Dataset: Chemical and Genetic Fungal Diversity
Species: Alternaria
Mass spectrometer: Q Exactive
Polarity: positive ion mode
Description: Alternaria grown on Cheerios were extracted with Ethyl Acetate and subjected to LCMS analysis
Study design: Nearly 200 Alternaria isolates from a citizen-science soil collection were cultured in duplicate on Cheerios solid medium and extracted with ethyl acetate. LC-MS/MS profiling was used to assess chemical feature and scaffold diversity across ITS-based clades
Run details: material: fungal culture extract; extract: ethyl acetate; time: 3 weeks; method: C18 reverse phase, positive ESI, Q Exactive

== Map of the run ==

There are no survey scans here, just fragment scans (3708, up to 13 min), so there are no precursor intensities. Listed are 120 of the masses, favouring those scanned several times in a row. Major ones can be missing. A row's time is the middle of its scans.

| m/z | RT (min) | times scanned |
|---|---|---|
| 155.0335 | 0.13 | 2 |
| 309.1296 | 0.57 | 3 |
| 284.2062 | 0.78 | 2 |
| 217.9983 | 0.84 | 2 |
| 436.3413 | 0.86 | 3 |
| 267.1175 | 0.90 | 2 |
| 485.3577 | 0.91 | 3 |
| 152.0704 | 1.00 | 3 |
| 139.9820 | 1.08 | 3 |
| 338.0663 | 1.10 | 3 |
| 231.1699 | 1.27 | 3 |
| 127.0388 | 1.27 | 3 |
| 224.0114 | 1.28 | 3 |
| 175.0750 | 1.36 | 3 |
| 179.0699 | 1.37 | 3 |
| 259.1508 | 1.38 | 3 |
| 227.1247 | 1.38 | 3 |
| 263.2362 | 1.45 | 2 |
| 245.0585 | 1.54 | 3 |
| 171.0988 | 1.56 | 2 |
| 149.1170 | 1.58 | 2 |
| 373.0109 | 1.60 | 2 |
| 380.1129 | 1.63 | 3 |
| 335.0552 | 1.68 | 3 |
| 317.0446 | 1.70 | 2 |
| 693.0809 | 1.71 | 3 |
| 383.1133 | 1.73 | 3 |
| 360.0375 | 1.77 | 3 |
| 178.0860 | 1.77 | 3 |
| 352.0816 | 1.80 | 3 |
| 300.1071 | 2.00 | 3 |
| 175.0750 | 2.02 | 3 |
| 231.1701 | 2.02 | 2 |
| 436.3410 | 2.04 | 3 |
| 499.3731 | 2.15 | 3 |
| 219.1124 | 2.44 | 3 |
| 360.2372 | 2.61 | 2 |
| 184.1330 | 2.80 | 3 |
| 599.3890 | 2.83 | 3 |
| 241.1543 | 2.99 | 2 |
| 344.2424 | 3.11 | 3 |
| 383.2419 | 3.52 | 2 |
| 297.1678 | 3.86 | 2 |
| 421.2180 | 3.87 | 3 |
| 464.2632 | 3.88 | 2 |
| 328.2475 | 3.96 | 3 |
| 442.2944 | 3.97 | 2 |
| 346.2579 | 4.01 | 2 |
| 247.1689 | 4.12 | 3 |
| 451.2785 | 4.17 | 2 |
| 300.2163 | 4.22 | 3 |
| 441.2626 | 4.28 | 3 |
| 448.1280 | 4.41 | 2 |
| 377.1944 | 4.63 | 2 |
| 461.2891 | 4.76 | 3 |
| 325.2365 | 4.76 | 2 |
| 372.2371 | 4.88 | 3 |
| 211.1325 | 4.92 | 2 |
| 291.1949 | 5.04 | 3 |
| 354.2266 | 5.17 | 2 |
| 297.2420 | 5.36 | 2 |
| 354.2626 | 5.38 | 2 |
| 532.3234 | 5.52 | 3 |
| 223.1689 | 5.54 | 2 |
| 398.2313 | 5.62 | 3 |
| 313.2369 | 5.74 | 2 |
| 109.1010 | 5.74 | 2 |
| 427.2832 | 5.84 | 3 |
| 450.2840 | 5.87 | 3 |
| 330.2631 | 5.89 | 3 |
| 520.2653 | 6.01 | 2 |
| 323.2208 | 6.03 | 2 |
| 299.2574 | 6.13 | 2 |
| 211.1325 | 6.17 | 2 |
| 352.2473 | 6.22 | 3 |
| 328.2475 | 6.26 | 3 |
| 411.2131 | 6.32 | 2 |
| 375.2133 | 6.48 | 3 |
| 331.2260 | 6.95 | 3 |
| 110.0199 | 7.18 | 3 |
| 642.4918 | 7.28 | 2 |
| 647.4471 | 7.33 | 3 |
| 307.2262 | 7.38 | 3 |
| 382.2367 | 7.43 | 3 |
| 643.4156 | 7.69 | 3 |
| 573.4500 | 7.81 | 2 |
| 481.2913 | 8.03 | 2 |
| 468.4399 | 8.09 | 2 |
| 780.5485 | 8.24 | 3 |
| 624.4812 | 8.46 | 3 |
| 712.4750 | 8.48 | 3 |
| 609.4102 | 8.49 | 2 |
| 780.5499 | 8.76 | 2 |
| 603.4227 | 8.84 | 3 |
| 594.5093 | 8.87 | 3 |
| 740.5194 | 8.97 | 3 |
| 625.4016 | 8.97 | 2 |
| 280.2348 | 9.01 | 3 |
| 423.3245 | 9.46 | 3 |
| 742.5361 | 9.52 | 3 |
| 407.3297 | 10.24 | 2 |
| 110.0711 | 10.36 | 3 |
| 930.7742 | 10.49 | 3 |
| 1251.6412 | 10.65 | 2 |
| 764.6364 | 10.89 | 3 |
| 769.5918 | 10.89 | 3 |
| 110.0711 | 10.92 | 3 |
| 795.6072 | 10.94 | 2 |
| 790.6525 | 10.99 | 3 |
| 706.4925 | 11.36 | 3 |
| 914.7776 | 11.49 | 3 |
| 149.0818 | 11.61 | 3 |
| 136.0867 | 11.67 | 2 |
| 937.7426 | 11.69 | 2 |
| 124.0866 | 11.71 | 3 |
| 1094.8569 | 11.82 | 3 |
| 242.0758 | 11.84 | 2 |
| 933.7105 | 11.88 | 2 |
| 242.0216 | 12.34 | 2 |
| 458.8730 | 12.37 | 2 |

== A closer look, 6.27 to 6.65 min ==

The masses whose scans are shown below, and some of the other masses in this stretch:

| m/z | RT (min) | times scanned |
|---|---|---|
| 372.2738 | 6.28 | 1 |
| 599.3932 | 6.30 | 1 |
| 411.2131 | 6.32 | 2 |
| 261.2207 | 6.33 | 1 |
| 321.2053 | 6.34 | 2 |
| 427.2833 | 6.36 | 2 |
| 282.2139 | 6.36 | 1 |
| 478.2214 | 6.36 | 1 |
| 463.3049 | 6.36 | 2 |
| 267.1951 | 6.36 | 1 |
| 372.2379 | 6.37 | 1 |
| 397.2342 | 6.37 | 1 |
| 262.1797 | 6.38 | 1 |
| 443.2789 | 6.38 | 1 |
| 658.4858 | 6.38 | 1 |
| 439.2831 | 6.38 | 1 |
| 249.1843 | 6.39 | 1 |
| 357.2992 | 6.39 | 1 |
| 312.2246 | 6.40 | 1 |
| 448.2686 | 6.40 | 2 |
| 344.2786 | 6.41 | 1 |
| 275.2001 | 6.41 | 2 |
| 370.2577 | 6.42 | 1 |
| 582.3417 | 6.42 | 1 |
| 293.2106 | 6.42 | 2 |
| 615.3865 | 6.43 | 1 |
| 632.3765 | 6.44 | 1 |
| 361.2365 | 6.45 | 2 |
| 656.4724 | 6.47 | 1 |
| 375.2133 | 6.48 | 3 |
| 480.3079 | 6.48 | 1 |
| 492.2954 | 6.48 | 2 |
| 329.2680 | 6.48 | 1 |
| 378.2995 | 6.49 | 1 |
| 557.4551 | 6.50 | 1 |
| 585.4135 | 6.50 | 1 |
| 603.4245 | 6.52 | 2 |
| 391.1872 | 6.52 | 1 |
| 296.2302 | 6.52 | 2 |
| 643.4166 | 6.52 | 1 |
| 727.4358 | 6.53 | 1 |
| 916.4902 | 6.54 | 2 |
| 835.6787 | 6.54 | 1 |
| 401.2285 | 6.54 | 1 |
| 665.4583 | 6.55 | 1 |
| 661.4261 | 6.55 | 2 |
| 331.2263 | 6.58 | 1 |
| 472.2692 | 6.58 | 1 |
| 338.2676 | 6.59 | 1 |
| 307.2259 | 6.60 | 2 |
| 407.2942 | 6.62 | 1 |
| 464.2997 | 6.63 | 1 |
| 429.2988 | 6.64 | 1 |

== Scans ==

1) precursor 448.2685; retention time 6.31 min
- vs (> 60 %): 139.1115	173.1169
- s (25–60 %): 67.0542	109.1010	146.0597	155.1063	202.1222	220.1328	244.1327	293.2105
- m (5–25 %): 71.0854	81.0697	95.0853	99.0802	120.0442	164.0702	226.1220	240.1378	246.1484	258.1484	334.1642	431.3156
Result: Ion formula probably C25H38NO6+.

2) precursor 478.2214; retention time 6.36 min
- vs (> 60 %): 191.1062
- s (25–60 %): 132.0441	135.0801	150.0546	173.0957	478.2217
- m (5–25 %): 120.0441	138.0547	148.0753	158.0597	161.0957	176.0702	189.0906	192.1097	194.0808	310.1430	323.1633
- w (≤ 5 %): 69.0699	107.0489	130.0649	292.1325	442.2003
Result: Ion C28H32NO6+, likely [M+H]+ of C28H31NO6; structure open. Class: Benzene and substituted derivatives.
Ranked candidates for C28H31NO6 [M+H]+:
  0.22 CC(C)(c1ccc(OCC(O)CNc2ccccc2C(=O)O)cc1)c1ccc(OCC2CO2)cc1 (in silico)
  0.78 none of these

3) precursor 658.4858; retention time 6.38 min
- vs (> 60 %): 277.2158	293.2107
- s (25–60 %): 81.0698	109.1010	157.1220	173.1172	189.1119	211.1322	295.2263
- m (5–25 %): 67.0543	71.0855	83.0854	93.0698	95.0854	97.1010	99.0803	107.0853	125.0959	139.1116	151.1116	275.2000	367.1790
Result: Fragments with one fitting formula: 173.1172 C9H17O3+, 157.1220 C9H17O2+, 151.1116 C10H15O+, 109.1010 C8H13+, 81.0698 C6H9+. Formula candidates: C36H68NO9+, score 0.26. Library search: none.

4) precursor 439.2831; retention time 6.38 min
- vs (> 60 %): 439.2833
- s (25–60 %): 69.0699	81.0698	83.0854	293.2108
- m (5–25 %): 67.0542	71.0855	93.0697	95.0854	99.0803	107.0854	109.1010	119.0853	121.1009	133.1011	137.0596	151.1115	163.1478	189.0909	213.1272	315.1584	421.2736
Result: The ion is best explained as C28H39O4+.

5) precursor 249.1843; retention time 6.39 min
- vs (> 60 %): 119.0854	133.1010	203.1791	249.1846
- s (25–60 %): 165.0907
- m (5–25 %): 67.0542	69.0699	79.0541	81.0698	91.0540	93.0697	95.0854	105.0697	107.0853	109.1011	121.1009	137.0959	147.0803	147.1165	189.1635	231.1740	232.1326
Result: Ion formula C16H25O2+; adduct and structure open.

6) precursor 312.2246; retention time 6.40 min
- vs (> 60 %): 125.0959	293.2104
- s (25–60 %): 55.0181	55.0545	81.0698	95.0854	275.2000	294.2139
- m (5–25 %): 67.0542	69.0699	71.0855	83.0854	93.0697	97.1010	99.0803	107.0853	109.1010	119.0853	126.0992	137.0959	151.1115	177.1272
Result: Ion C18H31O4+, likely [M+H-H2O]+ of C18H32O5; structure open. What was isolated is the M+1 isotope of that ion.

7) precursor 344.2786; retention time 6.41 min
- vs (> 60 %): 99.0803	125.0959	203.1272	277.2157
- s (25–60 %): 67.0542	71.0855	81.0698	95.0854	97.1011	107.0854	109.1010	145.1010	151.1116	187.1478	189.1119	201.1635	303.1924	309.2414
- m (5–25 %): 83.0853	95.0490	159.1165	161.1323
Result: Losses from the precursor: H2O + NH3 to 309.2414. Ion C19H38NO4+, likely [M+NH4]+ of C19H34O4; structure open. Class: Fatty Acyls.

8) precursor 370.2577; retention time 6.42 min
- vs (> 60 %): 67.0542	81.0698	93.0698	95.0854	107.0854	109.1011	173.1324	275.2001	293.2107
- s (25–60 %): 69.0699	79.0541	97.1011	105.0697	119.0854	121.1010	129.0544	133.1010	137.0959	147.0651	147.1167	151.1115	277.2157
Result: Ion C20H36NO5+, likely [M+NH4]+ of C20H32O5; structure open.

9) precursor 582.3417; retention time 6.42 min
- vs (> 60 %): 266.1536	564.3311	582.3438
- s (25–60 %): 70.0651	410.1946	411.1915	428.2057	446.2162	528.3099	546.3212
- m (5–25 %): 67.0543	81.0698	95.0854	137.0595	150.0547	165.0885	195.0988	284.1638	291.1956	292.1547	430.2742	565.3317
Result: Formula only (level 4): ion C34H48NO7+; adduct uncertain.

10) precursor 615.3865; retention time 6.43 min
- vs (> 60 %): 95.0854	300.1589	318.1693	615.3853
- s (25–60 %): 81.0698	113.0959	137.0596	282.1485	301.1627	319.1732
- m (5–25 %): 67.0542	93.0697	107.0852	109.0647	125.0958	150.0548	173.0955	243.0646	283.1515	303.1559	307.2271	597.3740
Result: Fragments with one fitting formula: 137.0596 C8H9O2+, 113.0959 C7H13O+, 109.0647 C7H9O+, 95.0854 C7H11+, 81.0698 C6H9+. Formula candidates: C30H56N4O7P+, score 0.09. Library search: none.

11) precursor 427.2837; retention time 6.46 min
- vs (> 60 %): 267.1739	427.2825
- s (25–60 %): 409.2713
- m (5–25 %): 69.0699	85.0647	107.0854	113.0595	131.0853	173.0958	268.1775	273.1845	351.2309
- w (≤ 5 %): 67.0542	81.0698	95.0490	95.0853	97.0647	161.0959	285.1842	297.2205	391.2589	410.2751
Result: Ion formula C27H39O4+; adduct and structure open. Class: Steroids and steroid derivatives.

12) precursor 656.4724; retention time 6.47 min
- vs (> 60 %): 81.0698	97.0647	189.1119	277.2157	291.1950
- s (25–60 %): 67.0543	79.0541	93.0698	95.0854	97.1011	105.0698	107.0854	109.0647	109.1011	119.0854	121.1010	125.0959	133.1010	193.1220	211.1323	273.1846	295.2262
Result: Ion formula probably C36H66NO9+.

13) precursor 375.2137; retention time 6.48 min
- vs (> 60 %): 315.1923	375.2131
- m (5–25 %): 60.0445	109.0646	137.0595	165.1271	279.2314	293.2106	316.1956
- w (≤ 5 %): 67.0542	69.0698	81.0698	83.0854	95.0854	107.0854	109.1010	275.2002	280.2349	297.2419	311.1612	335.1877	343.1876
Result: Appears at about the same time as scan 8, and the two masses fit one molecule, C20H32O5, as [M+NH4]+ there and [M+Na]+ here. The ion is then C20H32NaO5+.
Ranked candidates for C20H32O5 [M+Na]+:
  0.10 CC(=O)OC1C(O)C2C(C)(C)CCCC2(C)C2C(=O)CC(C)OC12C
  0.05 4-O-acetyl hygrophorone C12, CCCCCCCCCCCCC(=O)C1(O)C(=O)C=CC1OC(C)=O
  0.85 none of these

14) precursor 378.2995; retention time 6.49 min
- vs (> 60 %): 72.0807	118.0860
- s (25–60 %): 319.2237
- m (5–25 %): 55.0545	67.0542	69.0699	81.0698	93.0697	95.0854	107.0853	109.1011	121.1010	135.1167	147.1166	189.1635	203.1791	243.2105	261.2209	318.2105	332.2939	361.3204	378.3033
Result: Ion formula C23H40NO3+; adduct and structure open. Class: Carboxylic acids and derivatives.

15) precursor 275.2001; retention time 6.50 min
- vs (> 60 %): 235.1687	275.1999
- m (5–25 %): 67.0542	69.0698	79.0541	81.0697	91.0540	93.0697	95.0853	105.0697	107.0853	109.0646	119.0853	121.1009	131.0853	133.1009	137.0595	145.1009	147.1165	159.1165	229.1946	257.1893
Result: Ion formula C18H27O2+; adduct and structure open.

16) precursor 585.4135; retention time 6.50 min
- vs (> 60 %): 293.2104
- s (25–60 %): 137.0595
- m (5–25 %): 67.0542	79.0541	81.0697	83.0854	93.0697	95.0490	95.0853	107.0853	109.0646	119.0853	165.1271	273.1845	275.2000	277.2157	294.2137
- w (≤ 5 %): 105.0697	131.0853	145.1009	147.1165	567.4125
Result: Ion formula C36H57O6+; adduct and structure open.

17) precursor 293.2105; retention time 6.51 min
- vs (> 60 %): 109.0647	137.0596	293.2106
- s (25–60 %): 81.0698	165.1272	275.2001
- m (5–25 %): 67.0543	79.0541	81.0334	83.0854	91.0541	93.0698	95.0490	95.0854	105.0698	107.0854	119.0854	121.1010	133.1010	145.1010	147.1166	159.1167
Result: Ion formula C18H29O3+; adduct and structure open.

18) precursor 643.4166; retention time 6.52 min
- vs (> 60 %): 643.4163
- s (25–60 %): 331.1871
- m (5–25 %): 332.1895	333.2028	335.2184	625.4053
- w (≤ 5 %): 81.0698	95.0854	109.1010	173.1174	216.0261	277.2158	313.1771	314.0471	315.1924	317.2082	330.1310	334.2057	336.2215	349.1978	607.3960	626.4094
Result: Losses from the precursor: H2O to 625.4053. Ion C36H60NaO8+, likely [M+Na]+ of C36H60O8; structure open. A better scan would help confirm this.

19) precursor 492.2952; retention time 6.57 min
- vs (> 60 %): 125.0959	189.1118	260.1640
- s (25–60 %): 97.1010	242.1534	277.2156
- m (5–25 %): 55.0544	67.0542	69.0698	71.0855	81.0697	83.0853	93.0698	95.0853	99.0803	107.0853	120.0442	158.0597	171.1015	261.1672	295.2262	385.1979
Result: Fragments with one fitting formula: 125.0959 C8H13O+, 107.0853 C8H11+, 97.1010 C7H13+, 83.0853 C6H11+, 55.0544 C4H7+. Formula candidates: C27H42NO7+, score 0.77. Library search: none.

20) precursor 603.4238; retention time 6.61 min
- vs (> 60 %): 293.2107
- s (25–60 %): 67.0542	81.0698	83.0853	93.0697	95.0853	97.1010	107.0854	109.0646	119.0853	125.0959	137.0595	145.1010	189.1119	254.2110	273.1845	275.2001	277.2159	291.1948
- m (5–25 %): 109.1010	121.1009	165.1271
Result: Ion formula probably C36H59O7+. This ion alone may not settle the call.

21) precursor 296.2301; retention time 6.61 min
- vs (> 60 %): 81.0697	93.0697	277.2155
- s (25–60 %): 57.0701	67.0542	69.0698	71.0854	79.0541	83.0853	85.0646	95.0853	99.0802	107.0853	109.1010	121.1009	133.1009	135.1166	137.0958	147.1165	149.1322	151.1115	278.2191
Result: Ion formula probably C18H31O3+. What was isolated is the M+1 isotope of that ion.

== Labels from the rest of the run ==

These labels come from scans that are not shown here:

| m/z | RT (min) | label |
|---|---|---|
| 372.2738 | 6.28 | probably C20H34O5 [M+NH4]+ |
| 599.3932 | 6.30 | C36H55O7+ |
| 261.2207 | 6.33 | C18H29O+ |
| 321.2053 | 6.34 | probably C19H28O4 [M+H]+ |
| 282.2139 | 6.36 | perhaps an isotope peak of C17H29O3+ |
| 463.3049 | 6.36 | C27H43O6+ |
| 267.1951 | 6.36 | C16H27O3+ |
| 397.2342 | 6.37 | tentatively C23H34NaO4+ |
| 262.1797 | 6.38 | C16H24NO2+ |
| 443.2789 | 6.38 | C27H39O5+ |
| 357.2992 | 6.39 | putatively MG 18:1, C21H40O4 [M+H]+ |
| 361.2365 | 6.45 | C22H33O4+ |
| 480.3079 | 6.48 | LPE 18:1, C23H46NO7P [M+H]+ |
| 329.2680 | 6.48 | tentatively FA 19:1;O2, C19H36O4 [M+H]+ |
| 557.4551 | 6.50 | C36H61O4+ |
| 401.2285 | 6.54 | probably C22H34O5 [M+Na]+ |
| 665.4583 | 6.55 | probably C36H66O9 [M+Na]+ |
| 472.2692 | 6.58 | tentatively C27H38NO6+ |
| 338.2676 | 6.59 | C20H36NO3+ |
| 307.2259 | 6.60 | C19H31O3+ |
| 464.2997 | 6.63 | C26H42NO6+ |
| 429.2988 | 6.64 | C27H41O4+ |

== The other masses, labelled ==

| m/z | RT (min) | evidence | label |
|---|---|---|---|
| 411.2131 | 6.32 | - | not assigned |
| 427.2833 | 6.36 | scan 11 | C27H39O4+ |
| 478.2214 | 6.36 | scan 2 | probably C28H31NO6 [M+H]+ |
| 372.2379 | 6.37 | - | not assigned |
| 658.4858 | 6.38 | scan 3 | not assigned |
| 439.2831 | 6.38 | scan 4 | C28H39O4+ |
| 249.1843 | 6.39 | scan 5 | C16H25O2+ |
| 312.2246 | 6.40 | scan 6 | perhaps an isotope peak of C18H31O4+ |
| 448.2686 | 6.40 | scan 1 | tentatively C25H38NO6+ |
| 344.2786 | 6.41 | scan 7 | probably C19H34O4 [M+NH4]+ |
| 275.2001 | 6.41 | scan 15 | C18H27O2+ |
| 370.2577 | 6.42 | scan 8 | probably C20H32O5 [M+NH4]+ |
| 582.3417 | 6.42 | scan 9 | C34H48NO7+ |
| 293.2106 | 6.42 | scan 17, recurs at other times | C18H29O3+ (perhaps background, or a peak's tail) |
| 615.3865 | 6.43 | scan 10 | not assigned |
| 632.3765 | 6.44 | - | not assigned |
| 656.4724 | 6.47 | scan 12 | tentatively C36H66NO9+ |
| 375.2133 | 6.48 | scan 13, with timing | probably [M+Na]+ of the molecule that gives 370.2577 (C20H32O5) |
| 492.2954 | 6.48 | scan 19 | not assigned |
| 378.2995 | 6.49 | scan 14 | C23H40NO3+ |
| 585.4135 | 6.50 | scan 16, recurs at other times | C36H57O6+ (perhaps background, or a peak's tail) |
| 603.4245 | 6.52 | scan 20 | tentatively C36H59O7+ |
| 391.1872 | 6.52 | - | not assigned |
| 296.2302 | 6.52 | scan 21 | perhaps an isotope peak of C18H31O3+ |
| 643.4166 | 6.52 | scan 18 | probably C36H60O8 [M+Na]+ |
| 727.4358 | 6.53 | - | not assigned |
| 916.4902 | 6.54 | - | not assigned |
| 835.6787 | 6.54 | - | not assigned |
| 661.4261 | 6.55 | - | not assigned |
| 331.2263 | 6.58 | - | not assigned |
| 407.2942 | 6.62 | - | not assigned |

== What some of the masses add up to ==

- At 6.42 min, 2 masses probably come from one molecule, C20H32O5: 370.2577 [M+NH4]+ and 375.2133 [M+Na]+.